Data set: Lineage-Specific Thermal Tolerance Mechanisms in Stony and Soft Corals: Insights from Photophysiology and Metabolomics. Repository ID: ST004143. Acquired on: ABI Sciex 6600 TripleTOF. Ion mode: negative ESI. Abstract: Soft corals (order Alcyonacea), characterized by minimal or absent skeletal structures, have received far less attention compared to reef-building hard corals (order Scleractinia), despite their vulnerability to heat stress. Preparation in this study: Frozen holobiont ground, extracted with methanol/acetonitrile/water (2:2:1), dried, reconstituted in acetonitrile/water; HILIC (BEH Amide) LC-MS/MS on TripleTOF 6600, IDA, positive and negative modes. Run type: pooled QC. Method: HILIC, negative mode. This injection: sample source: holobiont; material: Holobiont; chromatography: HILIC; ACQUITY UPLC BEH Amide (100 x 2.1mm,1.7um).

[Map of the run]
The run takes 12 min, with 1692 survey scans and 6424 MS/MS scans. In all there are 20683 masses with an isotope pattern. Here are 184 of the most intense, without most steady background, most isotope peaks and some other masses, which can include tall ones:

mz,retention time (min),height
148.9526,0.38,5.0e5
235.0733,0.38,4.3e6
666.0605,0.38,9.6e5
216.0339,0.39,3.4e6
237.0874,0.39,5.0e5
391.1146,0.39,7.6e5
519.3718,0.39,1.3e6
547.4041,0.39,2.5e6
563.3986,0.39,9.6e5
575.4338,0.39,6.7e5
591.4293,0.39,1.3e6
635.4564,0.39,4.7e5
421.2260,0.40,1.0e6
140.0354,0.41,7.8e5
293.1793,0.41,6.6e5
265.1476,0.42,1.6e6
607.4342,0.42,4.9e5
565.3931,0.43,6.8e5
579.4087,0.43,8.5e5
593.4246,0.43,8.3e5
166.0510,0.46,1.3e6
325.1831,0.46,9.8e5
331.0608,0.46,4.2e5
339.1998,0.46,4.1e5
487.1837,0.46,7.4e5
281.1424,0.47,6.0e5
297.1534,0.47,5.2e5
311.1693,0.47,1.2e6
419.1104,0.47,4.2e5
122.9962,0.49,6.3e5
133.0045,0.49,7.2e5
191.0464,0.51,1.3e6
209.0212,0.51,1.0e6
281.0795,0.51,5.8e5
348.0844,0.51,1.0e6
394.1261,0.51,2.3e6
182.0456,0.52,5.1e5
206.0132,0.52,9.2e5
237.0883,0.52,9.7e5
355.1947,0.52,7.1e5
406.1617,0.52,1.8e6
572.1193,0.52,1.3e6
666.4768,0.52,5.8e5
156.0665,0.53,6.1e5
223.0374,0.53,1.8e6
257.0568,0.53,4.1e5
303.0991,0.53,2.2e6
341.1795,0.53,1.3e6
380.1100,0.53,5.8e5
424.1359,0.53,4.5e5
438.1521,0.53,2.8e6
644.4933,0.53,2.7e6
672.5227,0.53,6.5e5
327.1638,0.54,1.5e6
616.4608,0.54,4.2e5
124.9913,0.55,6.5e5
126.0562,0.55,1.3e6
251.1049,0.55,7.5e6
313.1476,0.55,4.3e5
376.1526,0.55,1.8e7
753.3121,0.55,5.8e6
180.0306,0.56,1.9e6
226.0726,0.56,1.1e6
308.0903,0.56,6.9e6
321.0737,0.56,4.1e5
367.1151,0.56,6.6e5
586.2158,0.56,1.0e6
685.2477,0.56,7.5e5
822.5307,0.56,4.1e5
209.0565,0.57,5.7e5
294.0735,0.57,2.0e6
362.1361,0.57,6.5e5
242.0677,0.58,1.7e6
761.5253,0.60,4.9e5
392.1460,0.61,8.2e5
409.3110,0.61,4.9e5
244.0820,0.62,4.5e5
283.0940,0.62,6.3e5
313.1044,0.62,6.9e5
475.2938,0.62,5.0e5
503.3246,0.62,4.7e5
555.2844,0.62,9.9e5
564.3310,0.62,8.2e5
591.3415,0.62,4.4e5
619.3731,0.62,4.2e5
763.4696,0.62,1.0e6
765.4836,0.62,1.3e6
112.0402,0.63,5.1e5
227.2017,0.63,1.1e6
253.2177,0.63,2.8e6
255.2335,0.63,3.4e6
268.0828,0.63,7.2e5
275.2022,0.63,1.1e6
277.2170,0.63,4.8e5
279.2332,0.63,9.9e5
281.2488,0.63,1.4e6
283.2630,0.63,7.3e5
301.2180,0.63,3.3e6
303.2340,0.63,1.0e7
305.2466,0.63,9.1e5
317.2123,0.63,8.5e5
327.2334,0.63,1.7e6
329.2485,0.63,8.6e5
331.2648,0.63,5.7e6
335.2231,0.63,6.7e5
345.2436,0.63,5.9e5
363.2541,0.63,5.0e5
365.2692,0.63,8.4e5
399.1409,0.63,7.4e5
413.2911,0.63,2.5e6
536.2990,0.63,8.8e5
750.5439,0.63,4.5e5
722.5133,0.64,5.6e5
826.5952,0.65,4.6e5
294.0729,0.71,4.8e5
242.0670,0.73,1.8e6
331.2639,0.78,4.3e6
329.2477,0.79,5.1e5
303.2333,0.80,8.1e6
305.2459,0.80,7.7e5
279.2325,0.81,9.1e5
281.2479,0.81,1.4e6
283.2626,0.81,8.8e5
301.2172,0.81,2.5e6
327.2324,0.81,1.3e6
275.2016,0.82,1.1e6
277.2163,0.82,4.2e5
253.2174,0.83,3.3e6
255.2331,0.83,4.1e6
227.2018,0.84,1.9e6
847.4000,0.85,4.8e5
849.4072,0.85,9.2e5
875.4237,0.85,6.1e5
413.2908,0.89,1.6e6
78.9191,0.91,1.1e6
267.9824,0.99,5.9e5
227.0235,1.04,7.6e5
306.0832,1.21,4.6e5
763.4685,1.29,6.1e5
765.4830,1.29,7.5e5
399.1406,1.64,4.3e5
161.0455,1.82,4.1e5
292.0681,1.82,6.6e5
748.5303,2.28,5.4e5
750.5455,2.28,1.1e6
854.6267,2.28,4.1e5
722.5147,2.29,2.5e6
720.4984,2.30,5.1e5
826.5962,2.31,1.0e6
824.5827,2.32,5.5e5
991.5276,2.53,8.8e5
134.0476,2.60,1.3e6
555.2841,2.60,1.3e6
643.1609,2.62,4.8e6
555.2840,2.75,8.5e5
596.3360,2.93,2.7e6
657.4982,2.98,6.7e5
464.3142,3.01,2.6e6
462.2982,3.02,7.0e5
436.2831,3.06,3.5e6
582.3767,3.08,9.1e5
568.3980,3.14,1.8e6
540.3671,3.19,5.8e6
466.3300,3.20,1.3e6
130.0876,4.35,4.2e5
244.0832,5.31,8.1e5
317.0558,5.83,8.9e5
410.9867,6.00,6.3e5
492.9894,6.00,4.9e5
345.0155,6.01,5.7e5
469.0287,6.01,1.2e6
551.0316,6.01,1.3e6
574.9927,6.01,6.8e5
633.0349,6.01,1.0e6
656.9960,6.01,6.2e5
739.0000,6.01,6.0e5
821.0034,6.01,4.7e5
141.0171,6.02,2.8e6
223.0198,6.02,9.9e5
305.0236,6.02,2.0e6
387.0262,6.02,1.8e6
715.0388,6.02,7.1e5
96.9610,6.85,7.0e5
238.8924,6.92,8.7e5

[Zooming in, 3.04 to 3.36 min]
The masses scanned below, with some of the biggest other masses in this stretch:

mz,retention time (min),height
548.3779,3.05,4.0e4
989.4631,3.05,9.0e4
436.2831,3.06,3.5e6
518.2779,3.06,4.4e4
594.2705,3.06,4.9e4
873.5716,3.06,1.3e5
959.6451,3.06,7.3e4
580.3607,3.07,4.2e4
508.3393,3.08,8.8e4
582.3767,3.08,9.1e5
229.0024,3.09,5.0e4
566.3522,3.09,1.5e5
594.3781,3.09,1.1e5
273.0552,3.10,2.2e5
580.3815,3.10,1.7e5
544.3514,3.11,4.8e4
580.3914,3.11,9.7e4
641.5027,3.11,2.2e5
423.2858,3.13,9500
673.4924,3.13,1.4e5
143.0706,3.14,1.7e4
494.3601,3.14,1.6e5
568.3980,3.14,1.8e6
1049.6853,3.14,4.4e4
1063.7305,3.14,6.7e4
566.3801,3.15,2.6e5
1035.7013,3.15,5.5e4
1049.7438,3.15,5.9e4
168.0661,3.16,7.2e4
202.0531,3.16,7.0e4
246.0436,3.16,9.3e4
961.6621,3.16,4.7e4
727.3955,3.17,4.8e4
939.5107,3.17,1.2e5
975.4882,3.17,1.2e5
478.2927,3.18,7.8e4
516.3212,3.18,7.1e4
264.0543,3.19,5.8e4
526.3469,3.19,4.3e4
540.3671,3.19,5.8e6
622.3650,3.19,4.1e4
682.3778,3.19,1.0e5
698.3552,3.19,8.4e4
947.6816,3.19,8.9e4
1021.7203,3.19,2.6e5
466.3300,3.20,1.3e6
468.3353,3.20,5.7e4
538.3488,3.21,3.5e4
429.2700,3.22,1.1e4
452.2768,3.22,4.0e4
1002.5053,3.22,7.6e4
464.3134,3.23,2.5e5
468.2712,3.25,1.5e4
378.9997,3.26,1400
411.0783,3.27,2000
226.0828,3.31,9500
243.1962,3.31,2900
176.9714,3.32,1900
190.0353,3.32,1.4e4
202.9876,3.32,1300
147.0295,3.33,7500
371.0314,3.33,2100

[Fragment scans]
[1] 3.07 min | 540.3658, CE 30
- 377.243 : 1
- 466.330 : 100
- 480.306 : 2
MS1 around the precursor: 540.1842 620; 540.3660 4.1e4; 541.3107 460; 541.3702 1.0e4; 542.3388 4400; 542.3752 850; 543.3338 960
Best ion formula, uncertain: C26H55NO8P-. A better scan would help confirm this.
Peak assignments: 466.330: C23H49NO6P- loss of C3H6O2

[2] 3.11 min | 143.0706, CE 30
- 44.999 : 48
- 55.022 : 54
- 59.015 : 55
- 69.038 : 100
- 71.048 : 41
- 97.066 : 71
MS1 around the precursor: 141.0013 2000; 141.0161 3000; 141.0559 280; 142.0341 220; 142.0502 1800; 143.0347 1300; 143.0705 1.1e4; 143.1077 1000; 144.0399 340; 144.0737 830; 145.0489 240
Composition C7H11O3-; not identified further. A better scan would help confirm this. Much of the strong signal is not assigned to this ion.

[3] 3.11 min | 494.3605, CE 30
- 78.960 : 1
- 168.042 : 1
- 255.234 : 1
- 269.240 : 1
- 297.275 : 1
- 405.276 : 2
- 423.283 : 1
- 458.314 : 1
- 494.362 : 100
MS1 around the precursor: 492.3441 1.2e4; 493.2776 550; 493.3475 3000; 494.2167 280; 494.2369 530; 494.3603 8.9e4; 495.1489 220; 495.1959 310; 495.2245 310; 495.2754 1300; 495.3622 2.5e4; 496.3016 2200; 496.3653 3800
Best ion formula, uncertain: C25H53NO6P-.
Chance of each structure for C25H54NO6P [M-H]-: CCCCCCCCCCCCCCCCCCOCC(O)COP(=O)(O)OCCN(C)C: 14%; not listed: 86%
Peak assignments: 78.960: O3P-; 168.042: C4H11NO4P-; 255.234: C16H31O2-; 405.276: C21H42O5P- loss of C4H11NO; 423.283: C21H44O6P- loss of C4H9N; 494.362: C25H53NO6P- (precursor)

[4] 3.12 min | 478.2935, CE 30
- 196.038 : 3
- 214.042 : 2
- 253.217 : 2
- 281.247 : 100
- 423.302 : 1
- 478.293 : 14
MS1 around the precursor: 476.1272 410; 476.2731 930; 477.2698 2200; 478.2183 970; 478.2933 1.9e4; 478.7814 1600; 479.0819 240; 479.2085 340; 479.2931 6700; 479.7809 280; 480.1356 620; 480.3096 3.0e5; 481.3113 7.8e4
Level 3: LPE 18:1 | C23H46NO7P | [M-H]-.
Peak assignments: 281.247: C18H33O2-; 478.293: C23H45NO7P- (precursor)

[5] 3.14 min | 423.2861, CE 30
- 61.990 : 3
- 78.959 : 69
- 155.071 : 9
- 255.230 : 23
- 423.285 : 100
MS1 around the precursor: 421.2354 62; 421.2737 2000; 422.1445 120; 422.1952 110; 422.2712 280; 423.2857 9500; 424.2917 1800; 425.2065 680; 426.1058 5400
Comes out with scan 3, which has this ion among its fragments, so it may be a piece formed before the scan. Going by this scan only: Best ion formula, uncertain: C21H44O6P-. May be an in-source fragment.
Peak assignments: 78.959: O3P-; 155.071: C8H11O3-; 255.230: C16H31O2-; 423.285: C21H44O6P- (precursor)

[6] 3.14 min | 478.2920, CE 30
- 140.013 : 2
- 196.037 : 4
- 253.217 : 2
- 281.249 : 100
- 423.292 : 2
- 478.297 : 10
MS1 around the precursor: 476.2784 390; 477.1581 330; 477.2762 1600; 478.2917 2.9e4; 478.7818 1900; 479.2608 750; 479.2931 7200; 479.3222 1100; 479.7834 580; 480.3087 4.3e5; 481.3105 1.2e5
lysophosphatidylethanolamine; LPE 18:1; C23H46NO7P; [M-H]-.
Peak assignments: 196.037: C5H11NO5P-; 281.249: C18H33O2-; 478.297: C23H45NO7P- (precursor)

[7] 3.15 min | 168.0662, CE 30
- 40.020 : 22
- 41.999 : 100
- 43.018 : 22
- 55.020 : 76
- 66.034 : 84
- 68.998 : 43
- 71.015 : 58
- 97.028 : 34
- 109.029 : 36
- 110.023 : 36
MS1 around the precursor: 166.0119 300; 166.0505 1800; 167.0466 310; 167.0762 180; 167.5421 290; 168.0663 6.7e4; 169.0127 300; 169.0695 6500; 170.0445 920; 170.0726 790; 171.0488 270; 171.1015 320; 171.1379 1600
Best ion formula, uncertain: C8H10NO3-.
Peak assignments: 40.020: C2H2N-; 41.999: CNO-; 43.018: C2H3O-; 55.020: C3H3O-; 66.034: C4H4N-; 68.998: C3HO2- loss of C5H9NO; 71.015: C3H3O2- loss of C5H7NO; 97.028: C5H5O2- loss of C3H5NO; 109.029: C6H5O2- loss of C2H5NO; 110.023: C5H4NO2- loss of C3H6O

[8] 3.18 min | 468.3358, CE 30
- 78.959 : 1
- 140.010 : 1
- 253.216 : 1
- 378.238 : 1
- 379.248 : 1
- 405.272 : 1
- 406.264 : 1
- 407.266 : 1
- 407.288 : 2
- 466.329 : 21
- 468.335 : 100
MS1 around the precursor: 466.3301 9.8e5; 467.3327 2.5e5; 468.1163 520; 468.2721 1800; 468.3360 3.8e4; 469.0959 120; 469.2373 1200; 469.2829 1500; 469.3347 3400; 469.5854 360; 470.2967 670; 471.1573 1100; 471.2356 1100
Best ion formula, uncertain: C23H49NO6P-. What was isolated is the M+2 isotope of that ion.

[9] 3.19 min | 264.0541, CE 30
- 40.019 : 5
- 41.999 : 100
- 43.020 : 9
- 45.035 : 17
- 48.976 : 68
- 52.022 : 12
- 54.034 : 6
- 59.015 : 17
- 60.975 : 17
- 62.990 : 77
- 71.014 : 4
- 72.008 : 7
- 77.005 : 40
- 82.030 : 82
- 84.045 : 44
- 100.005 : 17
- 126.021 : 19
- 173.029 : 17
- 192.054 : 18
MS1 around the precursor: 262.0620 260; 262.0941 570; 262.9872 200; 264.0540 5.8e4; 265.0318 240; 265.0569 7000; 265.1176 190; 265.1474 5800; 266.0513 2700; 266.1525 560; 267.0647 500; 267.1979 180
Composition C9H14NO6S-; not identified further. Another ion of the same compound would help confirm this.
Peak assignments: 40.019: C2H2N-; 41.999: CNO-; 43.020: C2H3O-; 45.035: C2H5O-; 48.976: HOS-; 54.034: C3H4N-; 59.015: C2H3O2-; 60.975: CHOS-; 62.990: CH3OS-; 72.008: C2H2NO2-; 82.030: C4H4NO-; 84.045: C4H6NO-; 100.005: C3H2NO3-; 126.021: C2H8NO3S-

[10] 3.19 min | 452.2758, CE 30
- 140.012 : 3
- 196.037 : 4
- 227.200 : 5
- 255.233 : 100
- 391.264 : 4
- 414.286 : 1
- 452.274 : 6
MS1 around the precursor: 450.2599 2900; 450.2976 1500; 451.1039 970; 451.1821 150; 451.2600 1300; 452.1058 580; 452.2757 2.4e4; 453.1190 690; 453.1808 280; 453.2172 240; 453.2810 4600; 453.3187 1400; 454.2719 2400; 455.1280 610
LPE 16:0, C21H44NO7P, [M-H]-; lysophosphatidylethanolamine by its class-specific fragments. The spectrum gives chain length, not branching or attachment site.
Peak assignments: 196.037: C5H11NO5P-; 227.200: C14H27O2-; 255.233: C16H31O2-; 452.274: C21H43NO7P- (precursor)

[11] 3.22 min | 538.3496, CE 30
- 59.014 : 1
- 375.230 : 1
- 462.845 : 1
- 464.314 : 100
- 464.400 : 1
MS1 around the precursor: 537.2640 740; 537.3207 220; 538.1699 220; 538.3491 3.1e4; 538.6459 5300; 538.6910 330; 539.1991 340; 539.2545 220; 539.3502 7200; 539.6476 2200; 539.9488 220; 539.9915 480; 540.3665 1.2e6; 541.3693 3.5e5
Best ion formula, uncertain: C26H53NO8P-. Another ion of the same compound would help confirm this.
Peak assignments: 464.314: C23H47NO6P- loss of C3H6O2

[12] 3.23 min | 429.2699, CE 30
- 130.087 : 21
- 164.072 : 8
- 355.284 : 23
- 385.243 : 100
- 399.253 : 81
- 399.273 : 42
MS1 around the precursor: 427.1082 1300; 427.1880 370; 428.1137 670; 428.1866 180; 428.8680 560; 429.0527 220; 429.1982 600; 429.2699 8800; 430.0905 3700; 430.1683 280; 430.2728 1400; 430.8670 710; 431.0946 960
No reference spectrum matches. Ranked ion formulas (unconfirmed): C20H37N4O6-, score 0.09.

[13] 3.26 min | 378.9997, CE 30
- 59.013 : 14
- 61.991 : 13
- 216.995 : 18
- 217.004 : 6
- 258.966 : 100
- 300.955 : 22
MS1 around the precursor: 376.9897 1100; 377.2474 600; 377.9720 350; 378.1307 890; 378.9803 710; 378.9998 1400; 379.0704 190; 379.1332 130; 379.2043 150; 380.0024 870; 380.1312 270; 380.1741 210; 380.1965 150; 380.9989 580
Likely inorganic or metal-containing ion.

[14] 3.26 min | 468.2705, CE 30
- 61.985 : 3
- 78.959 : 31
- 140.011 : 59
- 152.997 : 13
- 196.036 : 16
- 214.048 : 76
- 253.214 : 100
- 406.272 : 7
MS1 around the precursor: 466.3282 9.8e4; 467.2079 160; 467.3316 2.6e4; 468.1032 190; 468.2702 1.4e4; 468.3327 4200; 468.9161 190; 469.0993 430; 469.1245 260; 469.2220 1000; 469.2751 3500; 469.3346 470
Best ion formula, uncertain: C21H43NO8P-. Another ion of the same compound would help confirm this.
Peak assignments: 78.959: O3P-; 140.011: C2H7NO4P-; 196.036: C5H11NO5P-; 214.048: C5H13NO6P-; 406.272: C20H41NO5P- loss of CH2O3

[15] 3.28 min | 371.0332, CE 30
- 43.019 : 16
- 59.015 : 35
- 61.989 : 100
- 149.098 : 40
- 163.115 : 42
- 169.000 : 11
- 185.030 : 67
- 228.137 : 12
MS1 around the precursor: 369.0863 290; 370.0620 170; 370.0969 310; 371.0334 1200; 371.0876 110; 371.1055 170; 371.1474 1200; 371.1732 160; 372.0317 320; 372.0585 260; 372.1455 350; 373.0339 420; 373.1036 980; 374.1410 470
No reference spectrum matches. No confident formula. By mass alone: 59.015 C2H3O2-, 43.019 C2H3O-. The spectrum may be mixed.

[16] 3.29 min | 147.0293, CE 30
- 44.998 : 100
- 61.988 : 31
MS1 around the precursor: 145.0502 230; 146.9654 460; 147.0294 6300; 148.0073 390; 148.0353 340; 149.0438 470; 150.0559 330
Best ion formula, uncertain: C5H7O5-.
Peak assignments: 44.998: CHO2-

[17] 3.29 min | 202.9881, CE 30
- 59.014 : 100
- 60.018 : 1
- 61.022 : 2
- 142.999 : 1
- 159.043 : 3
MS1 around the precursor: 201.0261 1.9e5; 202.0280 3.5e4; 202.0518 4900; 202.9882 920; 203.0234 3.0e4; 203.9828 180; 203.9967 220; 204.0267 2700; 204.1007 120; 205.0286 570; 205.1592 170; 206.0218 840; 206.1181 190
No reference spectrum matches. Ranked ion formulas (unconfirmed): C3H9O6P2-, score 0.35. By mass alone: 59.014 C2H3O2-. The spectrum may be mixed.

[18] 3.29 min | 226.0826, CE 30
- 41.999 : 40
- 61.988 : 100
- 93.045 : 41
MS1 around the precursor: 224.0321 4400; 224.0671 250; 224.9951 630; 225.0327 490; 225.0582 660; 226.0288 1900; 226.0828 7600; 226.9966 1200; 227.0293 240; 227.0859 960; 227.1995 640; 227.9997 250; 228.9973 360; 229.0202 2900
Composition C9H12N3O4-; not identified further.
Peak assignments: 41.999: CNO-; 93.045: C5H5N2-

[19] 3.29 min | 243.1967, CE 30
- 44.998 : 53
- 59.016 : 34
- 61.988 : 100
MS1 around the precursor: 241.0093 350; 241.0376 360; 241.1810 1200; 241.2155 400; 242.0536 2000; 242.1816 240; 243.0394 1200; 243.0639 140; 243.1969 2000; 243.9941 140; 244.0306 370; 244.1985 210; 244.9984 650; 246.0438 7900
Composition C14H27O3-; not identified further. Much of the strong signal is not assigned to this ion.

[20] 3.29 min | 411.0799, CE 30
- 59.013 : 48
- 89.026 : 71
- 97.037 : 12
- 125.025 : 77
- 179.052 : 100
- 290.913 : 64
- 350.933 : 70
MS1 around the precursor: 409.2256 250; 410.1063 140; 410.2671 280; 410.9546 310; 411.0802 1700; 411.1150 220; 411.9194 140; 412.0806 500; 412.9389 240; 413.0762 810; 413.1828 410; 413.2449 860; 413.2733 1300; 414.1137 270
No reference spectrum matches. Ranked ion formulas (unconfirmed): C14H19O14-, score 0.52; C26H16ClO3-, score 0.17. Under C14H19O14-: fragments: 179.052 C13H7O-, 125.025 C6H5O3-, 89.026 C3H5O3-, 59.013 C2H3O2-.

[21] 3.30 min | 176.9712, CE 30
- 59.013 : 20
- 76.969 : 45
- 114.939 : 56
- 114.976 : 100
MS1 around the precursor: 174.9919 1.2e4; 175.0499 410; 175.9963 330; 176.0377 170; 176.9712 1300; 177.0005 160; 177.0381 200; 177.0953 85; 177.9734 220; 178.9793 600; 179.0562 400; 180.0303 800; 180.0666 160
Likely inorganic or metal-containing ion. A better scan would help confirm this.

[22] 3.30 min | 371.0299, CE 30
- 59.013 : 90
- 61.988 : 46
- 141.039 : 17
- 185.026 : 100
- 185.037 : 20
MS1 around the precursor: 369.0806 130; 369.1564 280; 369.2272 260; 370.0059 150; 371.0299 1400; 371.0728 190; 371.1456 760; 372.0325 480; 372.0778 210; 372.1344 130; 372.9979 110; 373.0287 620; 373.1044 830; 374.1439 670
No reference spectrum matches. No confident formula. By mass alone: 59.013 C2H3O2-.

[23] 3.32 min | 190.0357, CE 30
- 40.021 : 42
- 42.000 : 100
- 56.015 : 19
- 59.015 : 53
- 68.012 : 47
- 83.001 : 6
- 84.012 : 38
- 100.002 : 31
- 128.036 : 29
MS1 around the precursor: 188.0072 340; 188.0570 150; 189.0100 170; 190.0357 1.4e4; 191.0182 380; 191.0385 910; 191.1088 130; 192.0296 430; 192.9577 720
Ion C6H8NO6-, likely [M-H]- of C6H9NO6; structure open.
Chance of each structure for C6H9NO6 [M-H]-: 3-hydroxy-2-[(2-methoxy-2-oxoacetyl)amino]propanoic acid, COC(=O)C(=O)NC(CO)C(=O)O: 13%; Nitrilotriacetic acid, O=C(O)CN(CC(=O)O)CC(=O)O: 3%; not listed: 84%
Peak assignments: 42.000: CNO-; 56.015: C2H2NO-; 59.015: C2H3O2-; 128.036: C5H6NO3- loss of CH2O3

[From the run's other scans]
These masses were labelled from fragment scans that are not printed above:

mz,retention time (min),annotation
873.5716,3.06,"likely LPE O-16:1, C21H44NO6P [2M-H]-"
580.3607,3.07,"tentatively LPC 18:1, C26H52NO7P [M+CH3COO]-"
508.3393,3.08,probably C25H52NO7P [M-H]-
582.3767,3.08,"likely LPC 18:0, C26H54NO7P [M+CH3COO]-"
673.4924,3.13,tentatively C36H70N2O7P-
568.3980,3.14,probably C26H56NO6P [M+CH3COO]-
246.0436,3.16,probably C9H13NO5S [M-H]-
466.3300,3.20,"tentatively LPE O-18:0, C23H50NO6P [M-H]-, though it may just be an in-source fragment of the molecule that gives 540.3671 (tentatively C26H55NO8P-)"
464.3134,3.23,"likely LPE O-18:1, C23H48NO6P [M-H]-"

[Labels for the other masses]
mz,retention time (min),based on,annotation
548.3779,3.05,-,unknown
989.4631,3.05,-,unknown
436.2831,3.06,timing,probably [M-H]- of the molecule that gives 873.5716 (likely LPE O-16:1)
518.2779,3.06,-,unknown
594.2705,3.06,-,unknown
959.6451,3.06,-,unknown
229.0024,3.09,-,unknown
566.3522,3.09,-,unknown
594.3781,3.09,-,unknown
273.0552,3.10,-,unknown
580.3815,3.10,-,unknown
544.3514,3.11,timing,probably [M+Cl]- of the molecule that gives 568.3980 (C26H56NO6P)
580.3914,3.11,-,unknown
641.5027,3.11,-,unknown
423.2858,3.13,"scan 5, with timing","C21H44O6P-, probably an in-source fragment of the molecule that gives 494.3601 (tentatively C25H53NO6P-)"
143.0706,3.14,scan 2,probably C7H11O3- (the spectrum may be mixed)
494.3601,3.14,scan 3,tentatively C25H53NO6P-
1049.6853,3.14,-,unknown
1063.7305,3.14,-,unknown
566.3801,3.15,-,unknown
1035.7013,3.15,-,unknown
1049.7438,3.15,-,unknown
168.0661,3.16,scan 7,tentatively C8H10NO3-
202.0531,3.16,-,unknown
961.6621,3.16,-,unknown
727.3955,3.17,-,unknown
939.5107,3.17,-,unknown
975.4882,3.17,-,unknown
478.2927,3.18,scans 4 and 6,"LPE 18:1, C23H46NO7P [M-H]-"
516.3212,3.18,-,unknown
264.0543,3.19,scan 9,probably C9H14NO6S-
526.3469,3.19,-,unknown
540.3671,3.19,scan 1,tentatively C26H55NO8P-
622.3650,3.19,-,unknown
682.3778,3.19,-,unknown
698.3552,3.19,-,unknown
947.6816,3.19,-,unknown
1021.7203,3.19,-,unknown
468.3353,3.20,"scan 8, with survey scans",probably an isotope peak of 466.3300
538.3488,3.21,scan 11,tentatively C26H53NO8P-
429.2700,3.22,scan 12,unknown
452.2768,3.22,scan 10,"LPE 16:0, C21H44NO7P [M-H]-"
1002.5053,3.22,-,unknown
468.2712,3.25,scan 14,tentatively C21H43NO8P-
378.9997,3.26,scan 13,probably an inorganic or metal-containing ion
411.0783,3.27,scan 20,unknown
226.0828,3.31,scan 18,C9H12N3O4-
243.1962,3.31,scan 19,probably C14H27O3- (the spectrum may be mixed)
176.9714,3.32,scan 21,probably an inorganic or metal-containing ion
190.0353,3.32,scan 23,probably C6H9NO6 [M-H]-
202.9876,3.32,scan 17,unknown
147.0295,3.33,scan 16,tentatively C5H7O5-
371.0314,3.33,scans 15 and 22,unknown

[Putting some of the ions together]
- At 3.06 min, 2 masses probably come from one molecule, likely LPE O-16:1 (C21H44NO6P): 873.5716 [2M-H]- and 436.2831 [M-H]-.
- At 3.14 min, 2 masses probably come from one molecule, C26H56NO6P: 568.3980 [M+CH3COO]- and 544.3514 [M+Cl]-.